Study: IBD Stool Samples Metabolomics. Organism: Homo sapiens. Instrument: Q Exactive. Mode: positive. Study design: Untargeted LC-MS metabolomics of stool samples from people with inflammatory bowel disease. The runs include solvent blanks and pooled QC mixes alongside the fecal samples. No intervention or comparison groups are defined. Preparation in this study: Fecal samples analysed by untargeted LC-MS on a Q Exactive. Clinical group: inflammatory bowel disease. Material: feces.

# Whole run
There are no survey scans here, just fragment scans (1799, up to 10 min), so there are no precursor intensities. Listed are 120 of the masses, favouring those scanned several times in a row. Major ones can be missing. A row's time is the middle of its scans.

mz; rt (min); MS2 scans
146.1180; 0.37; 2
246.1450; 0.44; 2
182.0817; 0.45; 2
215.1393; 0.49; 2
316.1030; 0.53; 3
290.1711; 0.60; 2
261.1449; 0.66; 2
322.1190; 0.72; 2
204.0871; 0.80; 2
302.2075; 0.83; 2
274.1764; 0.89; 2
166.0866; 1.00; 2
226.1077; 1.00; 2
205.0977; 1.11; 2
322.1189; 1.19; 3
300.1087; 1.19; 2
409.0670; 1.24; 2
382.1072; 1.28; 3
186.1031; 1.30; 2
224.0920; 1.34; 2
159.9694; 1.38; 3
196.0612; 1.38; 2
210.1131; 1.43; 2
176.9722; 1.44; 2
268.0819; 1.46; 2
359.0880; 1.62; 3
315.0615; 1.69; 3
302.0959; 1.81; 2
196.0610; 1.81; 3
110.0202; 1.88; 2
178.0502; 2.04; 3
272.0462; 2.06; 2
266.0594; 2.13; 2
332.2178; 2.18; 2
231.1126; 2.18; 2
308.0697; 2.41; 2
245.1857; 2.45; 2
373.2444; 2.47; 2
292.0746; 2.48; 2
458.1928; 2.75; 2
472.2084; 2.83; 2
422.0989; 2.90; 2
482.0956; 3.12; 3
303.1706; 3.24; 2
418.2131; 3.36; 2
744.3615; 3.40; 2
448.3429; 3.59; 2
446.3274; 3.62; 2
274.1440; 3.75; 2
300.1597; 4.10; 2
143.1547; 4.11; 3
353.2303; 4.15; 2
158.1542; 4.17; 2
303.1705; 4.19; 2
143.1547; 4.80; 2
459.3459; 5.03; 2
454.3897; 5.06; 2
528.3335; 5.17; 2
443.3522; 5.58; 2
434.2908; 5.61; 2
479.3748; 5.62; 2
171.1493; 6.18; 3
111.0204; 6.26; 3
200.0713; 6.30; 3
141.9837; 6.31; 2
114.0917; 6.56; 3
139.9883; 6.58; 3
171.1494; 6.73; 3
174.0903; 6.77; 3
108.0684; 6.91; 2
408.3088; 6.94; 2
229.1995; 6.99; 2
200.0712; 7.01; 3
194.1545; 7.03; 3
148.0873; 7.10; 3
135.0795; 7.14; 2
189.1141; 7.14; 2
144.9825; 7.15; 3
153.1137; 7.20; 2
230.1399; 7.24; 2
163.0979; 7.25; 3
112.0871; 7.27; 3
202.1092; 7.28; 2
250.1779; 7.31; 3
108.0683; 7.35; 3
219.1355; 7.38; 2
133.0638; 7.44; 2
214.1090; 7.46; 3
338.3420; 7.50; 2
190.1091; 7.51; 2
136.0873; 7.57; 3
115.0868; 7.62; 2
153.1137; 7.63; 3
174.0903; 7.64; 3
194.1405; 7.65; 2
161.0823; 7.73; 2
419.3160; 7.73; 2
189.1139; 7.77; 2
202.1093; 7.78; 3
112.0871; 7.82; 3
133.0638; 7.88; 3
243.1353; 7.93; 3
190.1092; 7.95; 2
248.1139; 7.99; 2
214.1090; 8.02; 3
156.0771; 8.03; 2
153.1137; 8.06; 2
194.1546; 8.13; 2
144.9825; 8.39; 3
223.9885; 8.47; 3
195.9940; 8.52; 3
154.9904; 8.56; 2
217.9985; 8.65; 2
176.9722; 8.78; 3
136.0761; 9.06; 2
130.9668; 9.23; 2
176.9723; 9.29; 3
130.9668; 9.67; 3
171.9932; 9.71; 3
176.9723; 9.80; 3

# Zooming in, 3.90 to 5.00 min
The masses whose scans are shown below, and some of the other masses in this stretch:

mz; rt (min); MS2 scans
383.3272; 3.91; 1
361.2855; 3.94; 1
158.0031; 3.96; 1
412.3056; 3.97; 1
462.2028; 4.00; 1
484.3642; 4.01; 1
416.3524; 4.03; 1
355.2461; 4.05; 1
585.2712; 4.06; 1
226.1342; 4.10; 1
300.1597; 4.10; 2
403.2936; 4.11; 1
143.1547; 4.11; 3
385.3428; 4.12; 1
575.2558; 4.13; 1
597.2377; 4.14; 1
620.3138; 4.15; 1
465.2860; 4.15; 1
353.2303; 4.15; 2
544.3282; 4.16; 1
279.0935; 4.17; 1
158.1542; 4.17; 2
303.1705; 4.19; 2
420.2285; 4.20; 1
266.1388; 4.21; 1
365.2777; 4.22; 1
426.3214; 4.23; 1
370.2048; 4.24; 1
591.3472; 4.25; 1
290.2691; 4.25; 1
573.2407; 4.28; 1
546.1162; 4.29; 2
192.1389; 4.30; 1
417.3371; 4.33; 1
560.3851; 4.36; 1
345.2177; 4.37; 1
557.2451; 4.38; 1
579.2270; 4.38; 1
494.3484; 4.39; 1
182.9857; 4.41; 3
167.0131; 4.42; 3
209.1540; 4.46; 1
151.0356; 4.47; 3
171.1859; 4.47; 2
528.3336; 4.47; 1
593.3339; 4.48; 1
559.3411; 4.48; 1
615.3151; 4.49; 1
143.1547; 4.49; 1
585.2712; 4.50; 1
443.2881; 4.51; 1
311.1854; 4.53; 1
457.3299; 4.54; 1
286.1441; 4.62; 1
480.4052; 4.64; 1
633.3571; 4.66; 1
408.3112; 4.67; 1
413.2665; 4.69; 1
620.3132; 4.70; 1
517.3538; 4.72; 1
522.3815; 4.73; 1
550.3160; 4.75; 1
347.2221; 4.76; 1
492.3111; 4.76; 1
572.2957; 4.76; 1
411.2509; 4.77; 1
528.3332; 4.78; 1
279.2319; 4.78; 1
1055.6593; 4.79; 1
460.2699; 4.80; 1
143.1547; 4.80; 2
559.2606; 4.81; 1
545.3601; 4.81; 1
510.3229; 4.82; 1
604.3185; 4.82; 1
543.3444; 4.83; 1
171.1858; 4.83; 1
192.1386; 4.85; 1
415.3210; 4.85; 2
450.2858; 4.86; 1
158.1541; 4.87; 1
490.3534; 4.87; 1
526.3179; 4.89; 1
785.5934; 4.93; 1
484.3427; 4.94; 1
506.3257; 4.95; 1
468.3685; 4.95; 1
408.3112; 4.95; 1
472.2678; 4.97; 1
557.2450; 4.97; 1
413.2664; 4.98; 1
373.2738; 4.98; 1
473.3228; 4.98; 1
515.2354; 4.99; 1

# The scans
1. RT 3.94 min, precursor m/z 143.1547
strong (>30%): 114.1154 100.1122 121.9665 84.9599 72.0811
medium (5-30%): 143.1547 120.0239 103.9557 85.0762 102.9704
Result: C8H19N2+; most likely C8H18N2 as [M+H]+. No structure assigned.
Peak formulas, by exact mass: 72.0811: C4H10N+ (C4H9N lost) | 85.0762: C4H9N2+ (C4H10 lost) | 100.1122: C6H14N+ (C2H5N lost) | 143.1547: C8H19N2+ precursor

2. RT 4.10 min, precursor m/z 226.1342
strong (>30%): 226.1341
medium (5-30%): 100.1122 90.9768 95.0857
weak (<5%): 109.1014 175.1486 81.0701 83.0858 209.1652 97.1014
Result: Fragments with one fitting formula: 109.1014 C8H13+, 100.1122 C6H14N+, 97.1014 C7H13+, 95.0857 C7H11+, 83.0858 C6H11+, 81.0701 C6H9+. No formula scored well. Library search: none.

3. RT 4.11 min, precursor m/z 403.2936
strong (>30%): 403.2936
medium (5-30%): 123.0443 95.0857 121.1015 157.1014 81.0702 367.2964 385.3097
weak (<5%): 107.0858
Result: C22H40N2NaO3+; most likely C22H40N2O3 as [M+Na]+. No structure assigned. Another ion of the same compound would help confirm this.
Peak formulas, by exact mass: 81.0702: C6H9+ | 95.0857: C7H11+ | 107.0858: C8H11+ | 121.1015: C9H13+ | 123.0443: C7H7O2+ | 157.1014: C12H13+ | 367.2964: C21H39N2O3+ (CHNa lost) | 403.2936: C22H40N2NaO3+ precursor

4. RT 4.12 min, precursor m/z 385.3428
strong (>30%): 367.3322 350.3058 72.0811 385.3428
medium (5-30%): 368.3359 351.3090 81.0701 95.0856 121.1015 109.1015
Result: C22H45N2O3+; most likely C22H44N2O3 as [M+H]+. No structure assigned.
Peak formulas, by exact mass: 72.0811: C4H10N+ | 81.0701: C6H9+ | 95.0856: C7H11+ | 109.1015: C8H13+ | 121.1015: C9H13+ | 350.3058: C22H40NO2+ (H2O + NH3 lost) | 367.3322: C22H43N2O2+ (H2O lost) | 385.3428: C22H45N2O3+ precursor

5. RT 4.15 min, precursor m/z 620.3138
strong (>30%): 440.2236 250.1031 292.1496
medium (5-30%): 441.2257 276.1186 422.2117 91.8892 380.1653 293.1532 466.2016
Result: C35H43FN3O6+; most likely C35H39FN2O6 as [M+NH4]+. No structure assigned. Class: Pyrroles.
Candidates for C35H39FN2O6 [M+NH4]+, with the chance of each: CC(C)c1c(C(=O)Nc2ccc(CCO)cc2)c(-c2ccccc2)c(-c2ccc(F)cc2)n1CCC(O)CC(O)CC(=O)O (0.29) | CCOc1ccc(NC(=O)c2c(-c3ccccc3)c(-c3ccc(F)cc3)n(CCC(O)CC(O)CC(=O)O)c2C(C)C)cc1 (0.22) | CC(C)c1c(C(=O)Nc2ccc(C(C)O)cc2)c(-c2ccccc2)c(-c2ccc(F)cc2)n1CCC(O)CC(O)CC(=O)O (0.10) | other (0.39)
Peak formulas, by exact mass: 292.1496: C20H19FN+ | 422.2117: C29H28NO2+ (C6H15FN2O4 lost)

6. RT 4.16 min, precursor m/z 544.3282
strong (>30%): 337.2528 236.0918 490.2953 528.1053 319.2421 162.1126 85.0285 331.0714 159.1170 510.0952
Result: C31H46NO7+; most likely C31H45NO7 as [M+H]+. No structure assigned.
Candidates for C31H45NO7 [M+H]+, with the chance of each: CC(CCC(=O)Nc1ccc(O)c(C(=O)O)c1)C1CCC2C3C(O)CC4CC(O)CCC4(C)C3CC(O)C12C (in silico) (0.17) | other (0.83)
Peak formulas, by exact mass: 85.0285: C4H5O2+ | 159.1170: C12H15+ | 162.1126: C7H16NO3+ | 236.0918: C12H14NO4+ | 319.2421: C24H31+ | 337.2528: C24H33O+ | 490.2953: C31H40NO4+ (3 H2O lost)

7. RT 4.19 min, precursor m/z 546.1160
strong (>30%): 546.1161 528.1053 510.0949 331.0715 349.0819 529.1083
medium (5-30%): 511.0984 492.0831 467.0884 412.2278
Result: Best ion formula, uncertain: C27H20N3O10+. This spectrum alone may not be enough to confirm it.
Peak formulas, by exact mass: 331.0715: C19H11N2O4+ | 349.0819: C19H13N2O5+ (C8H7NO5 lost) | 467.0884: C26H15N2O7+ (CH5NO3 lost) | 492.0831: C27H14N3O7+ (3 H2O lost) | 510.0949: C27H16N3O8+ (2 H2O lost) | 528.1053: C27H18N3O9+ (H2O lost) | 546.1161: C27H20N3O10+ precursor

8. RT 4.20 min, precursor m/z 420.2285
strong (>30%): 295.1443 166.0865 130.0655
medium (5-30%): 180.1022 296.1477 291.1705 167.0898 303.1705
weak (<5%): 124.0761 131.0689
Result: Best ion formula, uncertain: C25H30N3O3+.
Peak formulas, by exact mass: 130.0655: C9H8N+ | 166.0865: C9H12NO2+ | 180.1022: C10H14NO2+ | 291.1705: C16H23N2O3+ (C9H7N lost) | 295.1443: C18H19N2O2+ (C7H11NO lost) | 303.1705: C17H23N2O3+ (C8H7N lost)

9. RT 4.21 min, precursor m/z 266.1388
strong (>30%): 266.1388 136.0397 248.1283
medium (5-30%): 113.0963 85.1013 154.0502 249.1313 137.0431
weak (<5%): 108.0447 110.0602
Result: Composition C14H20NO4+; not identified further. Class: Benzene and substituted derivatives.
Peak formulas, by exact mass: 85.1013: C6H13+ (C8H7NO4 lost) | 108.0447: C6H6NO+ (C8H14O3 lost) | 110.0602: C6H8NO+ (C8H12O3 lost) | 113.0963: C7H13O+ (C7H7NO3 lost) | 136.0397: C7H6NO2+ (C7H14O2 lost) | 154.0502: C7H8NO3+ (C7H12O lost) | 248.1283: C14H18NO3+ (H2O lost) | 266.1388: C14H20NO4+ precursor

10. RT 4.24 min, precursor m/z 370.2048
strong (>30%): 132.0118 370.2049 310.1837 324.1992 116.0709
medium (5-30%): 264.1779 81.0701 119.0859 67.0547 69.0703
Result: C19H32NO4S+; most likely C19H31NO4S as [M+H]+. No structure assigned.
Peak formulas, by exact mass: 67.0547: C5H7+ | 69.0703: C5H9+ | 81.0701: C6H9+ | 116.0709: C5H10NO2+ | 119.0859: C9H11+ | 132.0118: C4H6NO2S+ | 264.1779: C16H26NS+ (C3H6O4 lost) | 310.1837: C17H28NO2S+ (C2H4O2 lost) | 324.1992: C18H30NO2S+ (CH2O2 lost) | 370.2049: C19H32NO4S+ precursor

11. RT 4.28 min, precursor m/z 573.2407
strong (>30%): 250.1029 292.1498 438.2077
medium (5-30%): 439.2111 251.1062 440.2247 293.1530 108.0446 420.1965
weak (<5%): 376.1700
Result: C33H34FN2O6+; most likely C33H33FN2O6 as [M+H]+. No structure assigned.
Peak formulas, by exact mass: 108.0446: C6H6NO+ | 250.1029: C17H13FN+ | 292.1498: C20H19FN+ | 376.1700: C27H22NO+ (C6H12FNO5 lost)

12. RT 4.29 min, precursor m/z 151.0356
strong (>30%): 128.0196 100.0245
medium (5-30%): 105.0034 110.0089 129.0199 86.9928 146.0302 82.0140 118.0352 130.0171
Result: Reads as magnesium adduct ion (MgC5H7N2O2+).

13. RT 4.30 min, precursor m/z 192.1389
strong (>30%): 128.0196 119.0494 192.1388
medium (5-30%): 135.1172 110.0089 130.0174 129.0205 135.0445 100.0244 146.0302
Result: Best ion formula, uncertain: C12H18NO+.

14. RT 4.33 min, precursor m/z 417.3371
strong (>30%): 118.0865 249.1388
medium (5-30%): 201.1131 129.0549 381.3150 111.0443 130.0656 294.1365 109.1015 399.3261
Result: Best ion formula, uncertain: C27H45O3+. Much of the strong signal is not assigned to this ion.

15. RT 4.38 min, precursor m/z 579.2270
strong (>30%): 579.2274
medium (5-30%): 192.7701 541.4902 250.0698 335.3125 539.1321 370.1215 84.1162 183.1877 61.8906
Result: Composition C33H33FN2NaO5+; not identified further. Another ion of the same compound would help confirm this.

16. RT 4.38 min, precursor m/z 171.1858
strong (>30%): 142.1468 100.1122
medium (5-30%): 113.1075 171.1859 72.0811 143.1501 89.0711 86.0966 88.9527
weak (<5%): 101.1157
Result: C10H23N2+; most likely C10H22N2 as [M+H]+. No structure assigned.
Candidates for C10H22N2 [M+H]+, with the chance of each: N,N,N',N'-tetraethylethene-1,2-diamine, CCN(C=CN(CC)CC)CC (0.17) | other (0.83)
Peak formulas, by exact mass: 72.0811: C4H10N+ (C6H13N lost) | 86.0966: C5H12N+ (C5H11N lost) | 100.1122: C6H14N+ (C4H9N lost) | 113.1075: C6H13N2+ (C4H10 lost) | 171.1859: C10H23N2+ precursor

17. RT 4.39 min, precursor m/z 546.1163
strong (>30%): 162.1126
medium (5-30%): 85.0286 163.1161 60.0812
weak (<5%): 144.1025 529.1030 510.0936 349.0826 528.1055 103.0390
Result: Fragments with one fitting formula: 162.1126 C7H16NO3+, 85.0286 C4H5O2+, 60.0812 C3H10N+. No formula scored well. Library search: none.

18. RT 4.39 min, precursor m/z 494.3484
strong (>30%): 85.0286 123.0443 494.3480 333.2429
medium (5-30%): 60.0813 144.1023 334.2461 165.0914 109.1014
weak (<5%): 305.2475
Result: acylcarnitine; CAR 21:4;O2; C28H47NO6; [M+H]+.
Peak formulas, by exact mass: 60.0813: C3H10N+ | 85.0286: C4H5O2+ | 109.1014: C8H13+ | 123.0443: C7H7O2+ | 144.1023: C7H14NO2+ | 165.0914: C10H13O2+ | 305.2475: C20H33O2+ (C8H15NO4 lost) | 333.2429: C21H33O3+ (C7H15NO3 lost) | 494.3480: C28H48NO6+ precursor

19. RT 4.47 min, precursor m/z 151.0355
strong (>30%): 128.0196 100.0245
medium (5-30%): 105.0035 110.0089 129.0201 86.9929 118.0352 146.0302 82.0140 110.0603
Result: Reads as magnesium adduct ion (MgC5H7N2O2+).

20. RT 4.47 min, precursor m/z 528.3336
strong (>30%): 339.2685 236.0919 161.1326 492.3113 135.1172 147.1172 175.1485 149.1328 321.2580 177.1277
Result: [M+H]+ of C31H45NO6; a weak lead is CC(CCC(=O)Nc1ccc(O)c(C(=O)O)c1)C1CCC2C3C(O)CC4CC(O)CCC4(C)C3CCC12C or something close to it.
Candidates for C31H45NO6 [M+H]+, with the chance of each: CC(CCC(=O)Nc1ccc(O)c(C(=O)O)c1)C1CCC2C3C(O)CC4CC(O)CCC4(C)C3CCC12C (0.21) | other (0.79)
Peak formulas, by exact mass: 135.1172: C10H15+ | 147.1172: C11H15+ | 149.1328: C11H17+ | 161.1326: C12H17+ | 175.1485: C13H19+ | 177.1277: C12H17O+ | 236.0919: C12H14NO4+ | 321.2580: C24H33+ | 339.2685: C24H35O+ (C7H11NO5 lost) | 492.3113: C31H42NO4+ (2 H2O lost)

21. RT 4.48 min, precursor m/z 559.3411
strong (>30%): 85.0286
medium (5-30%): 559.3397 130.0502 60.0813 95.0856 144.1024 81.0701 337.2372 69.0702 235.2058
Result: Fragments with one fitting formula: 144.1024 C7H14NO2+, 130.0502 C5H8NO3+, 95.0856 C7H11+, 85.0286 C4H5O2+, 81.0701 C6H9+, 69.0702 C5H9+, 60.0813 C3H10N+. No formula scored well. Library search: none.

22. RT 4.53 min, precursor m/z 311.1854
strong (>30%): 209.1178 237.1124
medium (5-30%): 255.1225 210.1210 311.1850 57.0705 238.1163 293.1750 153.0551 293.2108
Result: Best ion formula, uncertain: C17H27O5+.
Peak formulas, by exact mass: 57.0705: C4H9+ | 153.0551: C8H9O3+ (C9H18O2 lost) | 209.1178: C12H17O3+ (C5H10O2 lost) | 237.1124: C13H17O4+ (C4H10O lost) | 255.1225: C13H19O5+ (C4H8 lost) | 293.1750: C17H25O4+ (H2O lost) | 311.1850: C17H27O5+ precursor

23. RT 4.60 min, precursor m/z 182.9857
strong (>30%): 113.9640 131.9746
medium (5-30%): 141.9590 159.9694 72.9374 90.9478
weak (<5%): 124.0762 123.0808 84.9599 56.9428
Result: Reads as inorganic or metal-containing ion.

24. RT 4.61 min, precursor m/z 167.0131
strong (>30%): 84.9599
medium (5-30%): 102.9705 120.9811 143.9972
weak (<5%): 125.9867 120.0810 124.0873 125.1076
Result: Reads as inorganic or metal-containing ion.

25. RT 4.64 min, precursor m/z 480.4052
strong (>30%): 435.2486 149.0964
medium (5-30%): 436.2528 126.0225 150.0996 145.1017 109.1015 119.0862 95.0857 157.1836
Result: Best ion formula, uncertain: C29H54NO4+. Much of the strong signal is not assigned to this ion.

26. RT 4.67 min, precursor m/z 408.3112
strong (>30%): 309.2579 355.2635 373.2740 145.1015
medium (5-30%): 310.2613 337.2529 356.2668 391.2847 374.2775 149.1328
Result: Level 3: C24H38O4 | [M+NH4]+ | 12-Ketolithocholic acid or isomer | CC(CCC(=O)O)C1CCC2C3CCC4CC(O)CCC4(C)C3CC(=O)C12C.
Peak formulas, by exact mass: 145.1015: C11H13+ | 149.1328: C11H17+ | 309.2579: C23H33+ | 337.2529: C24H33O+ | 355.2635: C24H35O2+ (2 H2O + NH3 lost) | 373.2740: C24H37O3+ (H2O + NH3 lost) | 391.2847: C24H39O4+ (NH3 lost)

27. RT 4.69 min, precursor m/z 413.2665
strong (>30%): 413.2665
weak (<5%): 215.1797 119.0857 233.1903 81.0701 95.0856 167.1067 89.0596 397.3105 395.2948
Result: Elutes with scan 26, and the two masses fit one molecule, C24H38O4, as [M+NH4]+ there and [M+Na]+ here. Going by this scan only: [M+Na]+ of C24H38O4; best candidate, uncertain: Apocholic acid, CC(CCC(=O)O)C1CCC2=C3CCC4CC(O)CCC4(C)C3CC(O)C21C.
Candidates for C24H38O4 [M+Na]+, with the chance of each: Apocholic acid, CC(CCC(=O)O)C1CCC2=C3CCC4CC(O)CCC4(C)C3CC(O)C21C (0.56) | 3a,7k-chenodeoxy-cholic-acid, CC(CCC(=O)O)C1CCC2C3C(=O)CC4CC(O)CCC4(C)C3CCC12C (0.15) | CC(CCC(=O)O)C1CCC2C3CC(=O)C4CC(O)CCC4(C)C3CCC12C (0.07) | other (0.22)
Peak formulas, by exact mass: 81.0701: C6H9+ | 95.0856: C7H11+ | 119.0857: C9H11+ | 167.1067: C10H15O2+ | 215.1797: C16H23+ (C8H15NaO4 lost) | 233.1903: C16H25O+ (C8H13NaO3 lost) | 413.2665: C24H38NaO4+ precursor

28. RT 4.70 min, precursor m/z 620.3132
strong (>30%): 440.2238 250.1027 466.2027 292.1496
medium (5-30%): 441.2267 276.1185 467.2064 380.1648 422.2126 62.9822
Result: C35H43FN3O6+; most likely C35H39FN2O6 as [M+NH4]+. No structure assigned.
Candidates for C35H39FN2O6 [M+NH4]+, with the chance of each: CC(C)c1c(C(=O)Nc2ccc(CCO)cc2)c(-c2ccccc2)c(-c2ccc(F)cc2)n1CCC(O)CC(O)CC(=O)O (0.29) | CCOc1ccc(NC(=O)c2c(-c3ccccc3)c(-c3ccc(F)cc3)n(CCC(O)CC(O)CC(=O)O)c2C(C)C)cc1 (0.22) | CC(C)c1c(C(=O)Nc2ccc(C(C)O)cc2)c(-c2ccccc2)c(-c2ccc(F)cc2)n1CCC(O)CC(O)CC(=O)O (0.10) | other (0.39)
Peak formulas, by exact mass: 250.1027: C17H13FN+ | 276.1185: C19H15FN+ | 292.1496: C20H19FN+ | 380.1648: C26H22NO2+ | 466.2027: C27H29FNO5+ (C8H14N2O lost)

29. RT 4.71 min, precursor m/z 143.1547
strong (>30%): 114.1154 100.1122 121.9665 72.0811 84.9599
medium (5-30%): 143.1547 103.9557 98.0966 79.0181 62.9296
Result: C8H19N2+; most likely C8H18N2 as [M+H]+. No structure assigned.
Peak formulas, by exact mass: 72.0811: C4H10N+ (C4H9N lost) | 98.0966: C6H12N+ (C2H7N lost) | 100.1122: C6H14N+ (C2H5N lost) | 143.1547: C8H19N2+ precursor

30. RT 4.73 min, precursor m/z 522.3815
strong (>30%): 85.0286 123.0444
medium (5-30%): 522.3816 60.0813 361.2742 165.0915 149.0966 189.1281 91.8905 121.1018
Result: C30H52NO6+; most likely C30H51NO6 as [M+H]+. No structure assigned.
Candidates for C30H51NO6 [M+H]+, with the chance of each: C[N+](C)(C)CC(CC(=O)[O-])OC(=O)CCCCCCCCCCCCCCCCc1cc(O)cc(O)c1 (in silico) (0.13) | CC(CCCCCCCCCCCCCCc1cc(O)cc(O)c1)C(=O)OC(CC(=O)[O-])C[N+](C)(C)C (in silico) (0.04) | other (0.83)
Peak formulas, by exact mass: 60.0813: C3H10N+ | 85.0286: C4H5O2+ | 121.1018: C9H13+ | 123.0444: C7H7O2+ | 149.0966: C10H13O+ | 165.0915: C10H13O2+ | 189.1281: C13H17O+ | 361.2742: C23H37O3+ (C7H15NO3 lost) | 522.3816: C30H52NO6+ precursor

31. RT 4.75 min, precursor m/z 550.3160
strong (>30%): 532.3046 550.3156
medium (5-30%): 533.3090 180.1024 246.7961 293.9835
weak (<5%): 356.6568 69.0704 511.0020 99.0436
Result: Best ion formula, uncertain: C31H45NNaO6+.
Peak formulas, by exact mass: 69.0704: C5H9+ | 99.0436: C5H7O2+ | 180.1024: C10H14NO2+ | 532.3046: C31H43NNaO5+ (H2O lost) | 550.3156: C31H45NNaO6+ precursor

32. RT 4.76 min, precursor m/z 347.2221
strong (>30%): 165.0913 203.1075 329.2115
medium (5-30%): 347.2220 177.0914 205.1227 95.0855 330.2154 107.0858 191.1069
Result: C21H31O4+; most likely C21H30O4 as [M+H]+. No structure assigned.
Candidates for C21H30O4 [M+H]+, with the chance of each: Cc1c(C)c2c(c(C)c1O)C=CC(C)(CCCC(C)CCC(=O)O)O2 (in silico) (0.13) | other (0.87)
Peak formulas, by exact mass: 95.0855: C7H11+ | 107.0858: C8H11+ | 165.0913: C10H13O2+ (C11H18O2 lost) | 177.0914: C11H13O2+ (C10H18O2 lost) | 191.1069: C12H15O2+ (C9H16O2 lost) | 203.1075: C13H15O2+ (C8H16O2 lost) | 205.1227: C13H17O2+ (C8H14O2 lost) | 329.2115: C21H29O3+ (H2O lost) | 347.2220: C21H31O4+ precursor

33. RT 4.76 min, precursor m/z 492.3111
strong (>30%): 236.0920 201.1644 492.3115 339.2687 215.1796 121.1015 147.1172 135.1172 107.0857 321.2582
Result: C31H42NO4+; most likely C31H45NO6 as [M+H-2H2O]+. No structure assigned.
Candidates for C31H45NO6 [M+H-2H2O]+, with the chance of each: CC(CCC(=O)Nc1ccc(O)c(C(=O)O)c1)C1CCC2C3CCC4CC(O)CCC4(C)C3CC(O)C12C (in silico) (0.12) | CC(CCC(=O)Nc1ccc(O)c(C(=O)O)c1)C1CCC2C3C(O)CC4CC(O)CCC4(C)C3CCC12C (0.05) | other (0.83)
Peak formulas, by exact mass: 107.0857: C8H11+ | 121.1015: C9H13+ | 135.1172: C10H15+ | 147.1172: C11H15+ | 201.1644: C15H21+ | 215.1796: C16H23+ | 236.0920: C12H14NO4+ | 321.2582: C24H33+ (C7H9NO4 lost) | 339.2687: C24H35O+ (C7H7NO3 lost) | 492.3115: C31H42NO4+ precursor

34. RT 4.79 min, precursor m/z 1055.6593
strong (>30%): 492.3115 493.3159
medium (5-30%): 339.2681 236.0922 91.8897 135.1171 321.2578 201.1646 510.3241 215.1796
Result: Elutes with scan 33, and together they fit one molecule, C31H45NO6, as [M+H-2H2O]+ there and [2M+H]+ here. So this ion is probably C62H91N2O12+.
Candidates for C31H45NO6 [2M+H]+, with the chance of each: CC(CCC(=O)Nc1ccc(O)c(C(=O)O)c1)C1CCC2C3CCC4CC(O)CCC4(C)C3CC(O)C12C (in silico) (0.12) | CC(CCC(=O)Nc1ccc(O)c(C(=O)O)c1)C1CCC2C3C(O)CC4CC(O)CCC4(C)C3CCC12C (0.06) | CC(CCC(=O)c1ccc(O)c(C(=O)O)c1N)C1CCC2C3C(O)CC4CC(O)CCC4(C)C3CCC12C (0.04) | other (0.78)
Peak formulas, by exact mass: 135.1171: C10H15+ | 201.1646: C15H21+ | 215.1796: C16H23+ | 236.0922: C12H14NO4+ | 321.2578: C24H33+ | 339.2681: C24H35O+ | 492.3115: C31H42NO4+ | 510.3241: C34H42N2O2+•

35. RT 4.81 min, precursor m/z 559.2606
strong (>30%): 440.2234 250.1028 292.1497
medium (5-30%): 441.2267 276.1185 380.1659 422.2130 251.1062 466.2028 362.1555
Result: C33H36FN2O5+; most likely C33H35FN2O5 as [M+H]+. No structure assigned.
Peak formulas, by exact mass: 250.1028: C17H13FN+ | 276.1185: C19H15FN+ | 292.1497: C20H19FN+

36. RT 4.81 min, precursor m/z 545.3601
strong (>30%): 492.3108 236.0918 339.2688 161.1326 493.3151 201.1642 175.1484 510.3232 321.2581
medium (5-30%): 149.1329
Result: Comes out with scan 33, and together they fit one molecule, C31H45NO6, as [M+H-2H2O]+ there and [M+NH4]+ here. [M+NH4]+ of C31H45NO6; a weak lead is CC(CCC(=O)Nc1ccc(O)c(C(=O)O)c1)C1CCC2C3C(O)CC4CC(O)CCC4(C)C3CCC12C or something close to it. Class: Steroids and steroid derivatives.
Candidates for C31H45NO6 [M+NH4]+, with the chance of each: CC(CCC(=O)Nc1ccc(O)c(C(=O)O)c1)C1CCC2C3C(O)CC4CC(O)CCC4(C)C3CCC12C (0.39) | other (0.61)
Peak formulas, by exact mass: 149.1329: C11H17+ | 161.1326: C12H17+ | 175.1484: C13H19+ | 201.1642: C15H21+ | 236.0918: C12H14NO4+ | 321.2581: C24H33+ | 339.2688: C24H35O+ | 492.3108: C31H42NO4+ (2 H2O + NH3 lost) | 510.3232: C31H44NO5+ (H2O + NH3 lost)

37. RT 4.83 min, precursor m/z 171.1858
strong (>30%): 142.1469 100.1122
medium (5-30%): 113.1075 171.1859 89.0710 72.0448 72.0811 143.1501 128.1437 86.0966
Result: C10H23N2+; most likely C10H22N2 as [M+H]+. No structure assigned.
Candidates for C10H22N2 [M+H]+, with the chance of each: N,N,N',N'-tetraethylethene-1,2-diamine, CCN(C=CN(CC)CC)CC (0.17) | other (0.83)
Peak formulas, by exact mass: 72.0811: C4H10N+ (C6H13N lost) | 86.0966: C5H12N+ (C5H11N lost) | 100.1122: C6H14N+ (C4H9N lost) | 113.1075: C6H13N2+ (C4H10 lost) | 128.1437: C8H18N+ (C2H5N lost) | 171.1859: C10H23N2+ precursor

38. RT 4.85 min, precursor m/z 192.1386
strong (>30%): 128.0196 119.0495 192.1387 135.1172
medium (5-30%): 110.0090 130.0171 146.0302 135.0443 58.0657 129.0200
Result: Best ion formula, uncertain: C12H18NO+.

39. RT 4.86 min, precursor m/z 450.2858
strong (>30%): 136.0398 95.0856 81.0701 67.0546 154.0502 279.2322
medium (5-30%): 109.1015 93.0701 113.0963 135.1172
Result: Composition C25H40NO6+; not identified further.
Peak formulas, by exact mass: 67.0546: C5H7+ | 81.0701: C6H9+ | 93.0701: C7H9+ | 95.0856: C7H11+ | 109.1015: C8H13+ | 113.0963: C7H13O+ | 135.1172: C10H15+ | 136.0398: C7H6NO2+ | 154.0502: C7H8NO3+ | 279.2322: C18H31O2+ (C7H9NO4 lost)

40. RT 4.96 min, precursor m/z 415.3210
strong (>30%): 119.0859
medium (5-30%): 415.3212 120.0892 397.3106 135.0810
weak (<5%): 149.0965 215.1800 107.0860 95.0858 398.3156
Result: Composition C27H43O3+; not identified further.
Peak formulas, by exact mass: 119.0859: C9H11+ | 135.0810: C9H11O+ | 397.3106: C27H41O2+ (H2O lost) | 415.3212: C27H43O3+ precursor

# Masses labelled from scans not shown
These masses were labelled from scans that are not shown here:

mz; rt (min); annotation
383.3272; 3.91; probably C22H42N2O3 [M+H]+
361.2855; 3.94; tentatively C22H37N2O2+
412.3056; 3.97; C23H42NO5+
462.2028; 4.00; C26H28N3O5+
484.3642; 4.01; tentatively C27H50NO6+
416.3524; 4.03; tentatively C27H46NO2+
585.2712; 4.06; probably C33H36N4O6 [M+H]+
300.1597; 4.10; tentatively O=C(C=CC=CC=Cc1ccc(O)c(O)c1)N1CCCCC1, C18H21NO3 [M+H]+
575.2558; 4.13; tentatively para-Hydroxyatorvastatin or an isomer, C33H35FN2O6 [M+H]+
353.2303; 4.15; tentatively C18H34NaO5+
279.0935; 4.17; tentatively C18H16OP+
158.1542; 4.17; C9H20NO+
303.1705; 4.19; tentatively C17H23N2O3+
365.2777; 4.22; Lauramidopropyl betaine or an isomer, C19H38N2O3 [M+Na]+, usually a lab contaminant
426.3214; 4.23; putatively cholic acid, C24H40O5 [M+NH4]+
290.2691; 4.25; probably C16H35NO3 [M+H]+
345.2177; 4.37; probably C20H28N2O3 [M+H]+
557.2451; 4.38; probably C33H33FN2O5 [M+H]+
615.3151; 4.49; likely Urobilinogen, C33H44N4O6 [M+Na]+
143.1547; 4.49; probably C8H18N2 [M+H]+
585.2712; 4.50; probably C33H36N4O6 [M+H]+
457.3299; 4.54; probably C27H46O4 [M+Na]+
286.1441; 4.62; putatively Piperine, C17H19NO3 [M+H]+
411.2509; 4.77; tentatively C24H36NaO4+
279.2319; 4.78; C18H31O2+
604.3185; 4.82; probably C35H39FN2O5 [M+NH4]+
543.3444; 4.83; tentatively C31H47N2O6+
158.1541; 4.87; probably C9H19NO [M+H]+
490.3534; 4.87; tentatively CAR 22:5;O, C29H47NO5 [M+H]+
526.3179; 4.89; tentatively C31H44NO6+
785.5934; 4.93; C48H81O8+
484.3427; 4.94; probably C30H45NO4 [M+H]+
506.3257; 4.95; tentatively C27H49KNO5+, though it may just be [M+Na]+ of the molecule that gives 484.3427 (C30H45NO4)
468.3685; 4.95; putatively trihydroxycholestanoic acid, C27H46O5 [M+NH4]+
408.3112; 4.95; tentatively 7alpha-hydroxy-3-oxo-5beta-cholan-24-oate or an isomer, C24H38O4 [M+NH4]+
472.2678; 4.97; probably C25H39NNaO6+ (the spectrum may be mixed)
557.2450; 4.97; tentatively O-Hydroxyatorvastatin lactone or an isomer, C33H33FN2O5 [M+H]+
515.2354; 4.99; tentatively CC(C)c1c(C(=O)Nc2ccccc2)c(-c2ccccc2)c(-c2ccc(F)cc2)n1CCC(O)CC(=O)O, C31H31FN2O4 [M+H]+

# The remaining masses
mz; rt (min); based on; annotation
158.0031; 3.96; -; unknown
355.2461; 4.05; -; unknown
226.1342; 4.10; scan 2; unknown
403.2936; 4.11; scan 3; probably C22H40N2O3 [M+Na]+
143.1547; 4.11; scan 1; probably C8H18N2 [M+H]+
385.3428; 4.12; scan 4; probably C22H44N2O3 [M+H]+
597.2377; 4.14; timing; probably [M+Na]+ of the molecule that gives 575.2558 (tentatively para-Hydroxyatorvastatin or an isomer)
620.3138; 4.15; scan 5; probably C35H39FN2O6 [M+NH4]+
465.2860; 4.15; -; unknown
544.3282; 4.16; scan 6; probably C31H45NO7 [M+H]+
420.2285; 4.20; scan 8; tentatively C25H30N3O3+
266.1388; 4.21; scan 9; C14H20NO4+
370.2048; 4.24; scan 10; probably C19H31NO4S [M+H]+
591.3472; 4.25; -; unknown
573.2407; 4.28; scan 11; probably C33H33FN2O6 [M+H]+
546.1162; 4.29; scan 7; tentatively C27H20N3O10+
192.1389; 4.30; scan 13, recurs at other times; tentatively C12H18NO+ (perhaps background, or a peak's tail)
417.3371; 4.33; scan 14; tentatively C27H45O3+ (the spectrum may be mixed)
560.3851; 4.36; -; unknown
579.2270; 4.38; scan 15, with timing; probably [M+Na]+ of the molecule that gives 557.2451 (C33H33FN2O5)
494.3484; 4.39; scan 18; CAR 21:4;O2, C28H47NO6 [M+H]+
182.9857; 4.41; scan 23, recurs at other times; probably an inorganic or metal-containing ion (perhaps background, or a peak's tail)
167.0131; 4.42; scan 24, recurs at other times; probably an inorganic or metal-containing ion (perhaps background, or a peak's tail)
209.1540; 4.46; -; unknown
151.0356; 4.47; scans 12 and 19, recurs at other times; probably a magnesium adduct ion (perhaps background, or a peak's tail)
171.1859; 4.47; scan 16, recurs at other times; probably C10H22N2 [M+H]+ (perhaps background, or a peak's tail)
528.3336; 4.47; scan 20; tentatively CC(CCC(=O)Nc1ccc(O)c(C(=O)O)c1)C1CCC2C3C(O)CC4CC(O)CCC4(C)C3CCC12C or an isomer, C31H45NO6 [M+H]+
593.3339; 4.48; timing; probably [M+H]+ of the molecule that gives 615.3151 (likely Urobilinogen)
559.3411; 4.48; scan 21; unknown
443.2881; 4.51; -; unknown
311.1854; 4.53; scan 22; tentatively C17H27O5+
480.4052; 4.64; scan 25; tentatively C29H54NO4+ (the spectrum may be mixed)
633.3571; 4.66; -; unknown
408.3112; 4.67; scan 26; tentatively 12-Ketolithocholic acid or an isomer, C24H38O4 [M+NH4]+
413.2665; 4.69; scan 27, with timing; tentatively Apocholic acid, C24H38O4 [M+Na]+, though it may just be [M+Na]+ of the molecule that gives 408.3112 (tentatively 12-Ketolithocholic acid or an isomer)
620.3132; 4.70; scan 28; probably C35H39FN2O6 [M+NH4]+
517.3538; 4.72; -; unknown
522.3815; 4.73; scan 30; probably C30H51NO6 [M+H]+
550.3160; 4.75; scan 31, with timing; probably [M+Na]+ of the molecule that gives 545.3601 (C31H45NO6)
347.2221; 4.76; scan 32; probably C21H30O4 [M+H]+
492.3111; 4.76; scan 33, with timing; probably [M+H-2H2O]+ of the molecule that gives 545.3601 (C31H45NO6)
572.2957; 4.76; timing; probably [M+2Na-H]+ of the molecule that gives 545.3601 (C31H45NO6)
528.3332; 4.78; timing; probably [M+H]+ of the molecule that gives 545.3601 (C31H45NO6)
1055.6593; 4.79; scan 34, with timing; probably [2M+H]+ of the molecule that gives 545.3601 (C31H45NO6)
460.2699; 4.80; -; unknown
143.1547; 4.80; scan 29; probably C8H18N2 [M+H]+
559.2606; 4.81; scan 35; probably C33H35FN2O5 [M+H]+
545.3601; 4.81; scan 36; tentatively CC(CCC(=O)Nc1ccc(O)c(C(=O)O)c1)C1CCC2C3C(O)CC4CC(O)CCC4(C)C3CCC12C or an isomer, C31H45NO6 [M+NH4]+
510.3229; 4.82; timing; probably [M+H-H2O]+ of the molecule that gives 545.3601 (C31H45NO6)
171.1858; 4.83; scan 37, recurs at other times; probably C10H22N2 [M+H]+ (perhaps background, or a peak's tail)
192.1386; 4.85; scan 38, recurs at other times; tentatively C12H18NO+ (perhaps background, or a peak's tail)
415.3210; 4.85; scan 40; C27H43O3+
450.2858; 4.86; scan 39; C25H40NO6+
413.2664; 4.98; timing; probably [M+Na]+ of the molecule that gives 408.3112 (tentatively 7alpha-hydroxy-3-oxo-5beta-cholan-24-oate or an isomer)
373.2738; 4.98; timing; probably [M+H-H2O]+ of the molecule that gives 408.3112 (tentatively 7alpha-hydroxy-3-oxo-5beta-cholan-24-oate or an isomer)
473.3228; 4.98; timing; probably [M+Na]+ of the molecule that gives 468.3685 (putatively trihydroxycholestanoic acid)

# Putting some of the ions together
- At 4.13 min, 2 masses probably come from one molecule, tentatively para-Hydroxyatorvastatin or an isomer (C33H35FN2O6): 575.2558 [M+H]+ and 597.2377 [M+Na]+.
- At 4.38 min, 2 masses probably come from one molecule, C33H33FN2O5: 557.2451 [M+H]+ and 579.2270 [M+Na]+.
- At 4.49 min, 2 masses probably come from one molecule, likely Urobilinogen (C33H44N4O6): 615.3151 [M+Na]+ and 593.3339 [M+H]+.
- At 4.81 min, 7 masses probably come from one molecule, tentatively CC(CCC(=O)Nc1ccc(O)c(C(=O)O)c1)C1CCC2C3C(O)CC4CC(O)CCC4(C)C3CCC12C or an isomer (C31H45NO6): 545.3601 [M+NH4]+, 528.3332 [M+H]+, 550.3160 [M+Na]+, 510.3229 [M+H-H2O]+, 492.3111 [M+H-2H2O]+, 572.2957 [M+2Na-H]+ and 1055.6593 [2M+H]+.
- At 4.95 min, 2 masses probably come from one molecule, putatively trihydroxycholestanoic acid (C27H46O5): 468.3685 [M+NH4]+ and 473.3228 [M+Na]+.
- At 4.95 min, 3 masses probably come from one molecule, tentatively 7alpha-hydroxy-3-oxo-5beta-cholan-24-oate or an isomer (C24H38O4): 408.3112 [M+NH4]+, 413.2664 [M+Na]+ and 373.2738 [M+H-H2O]+.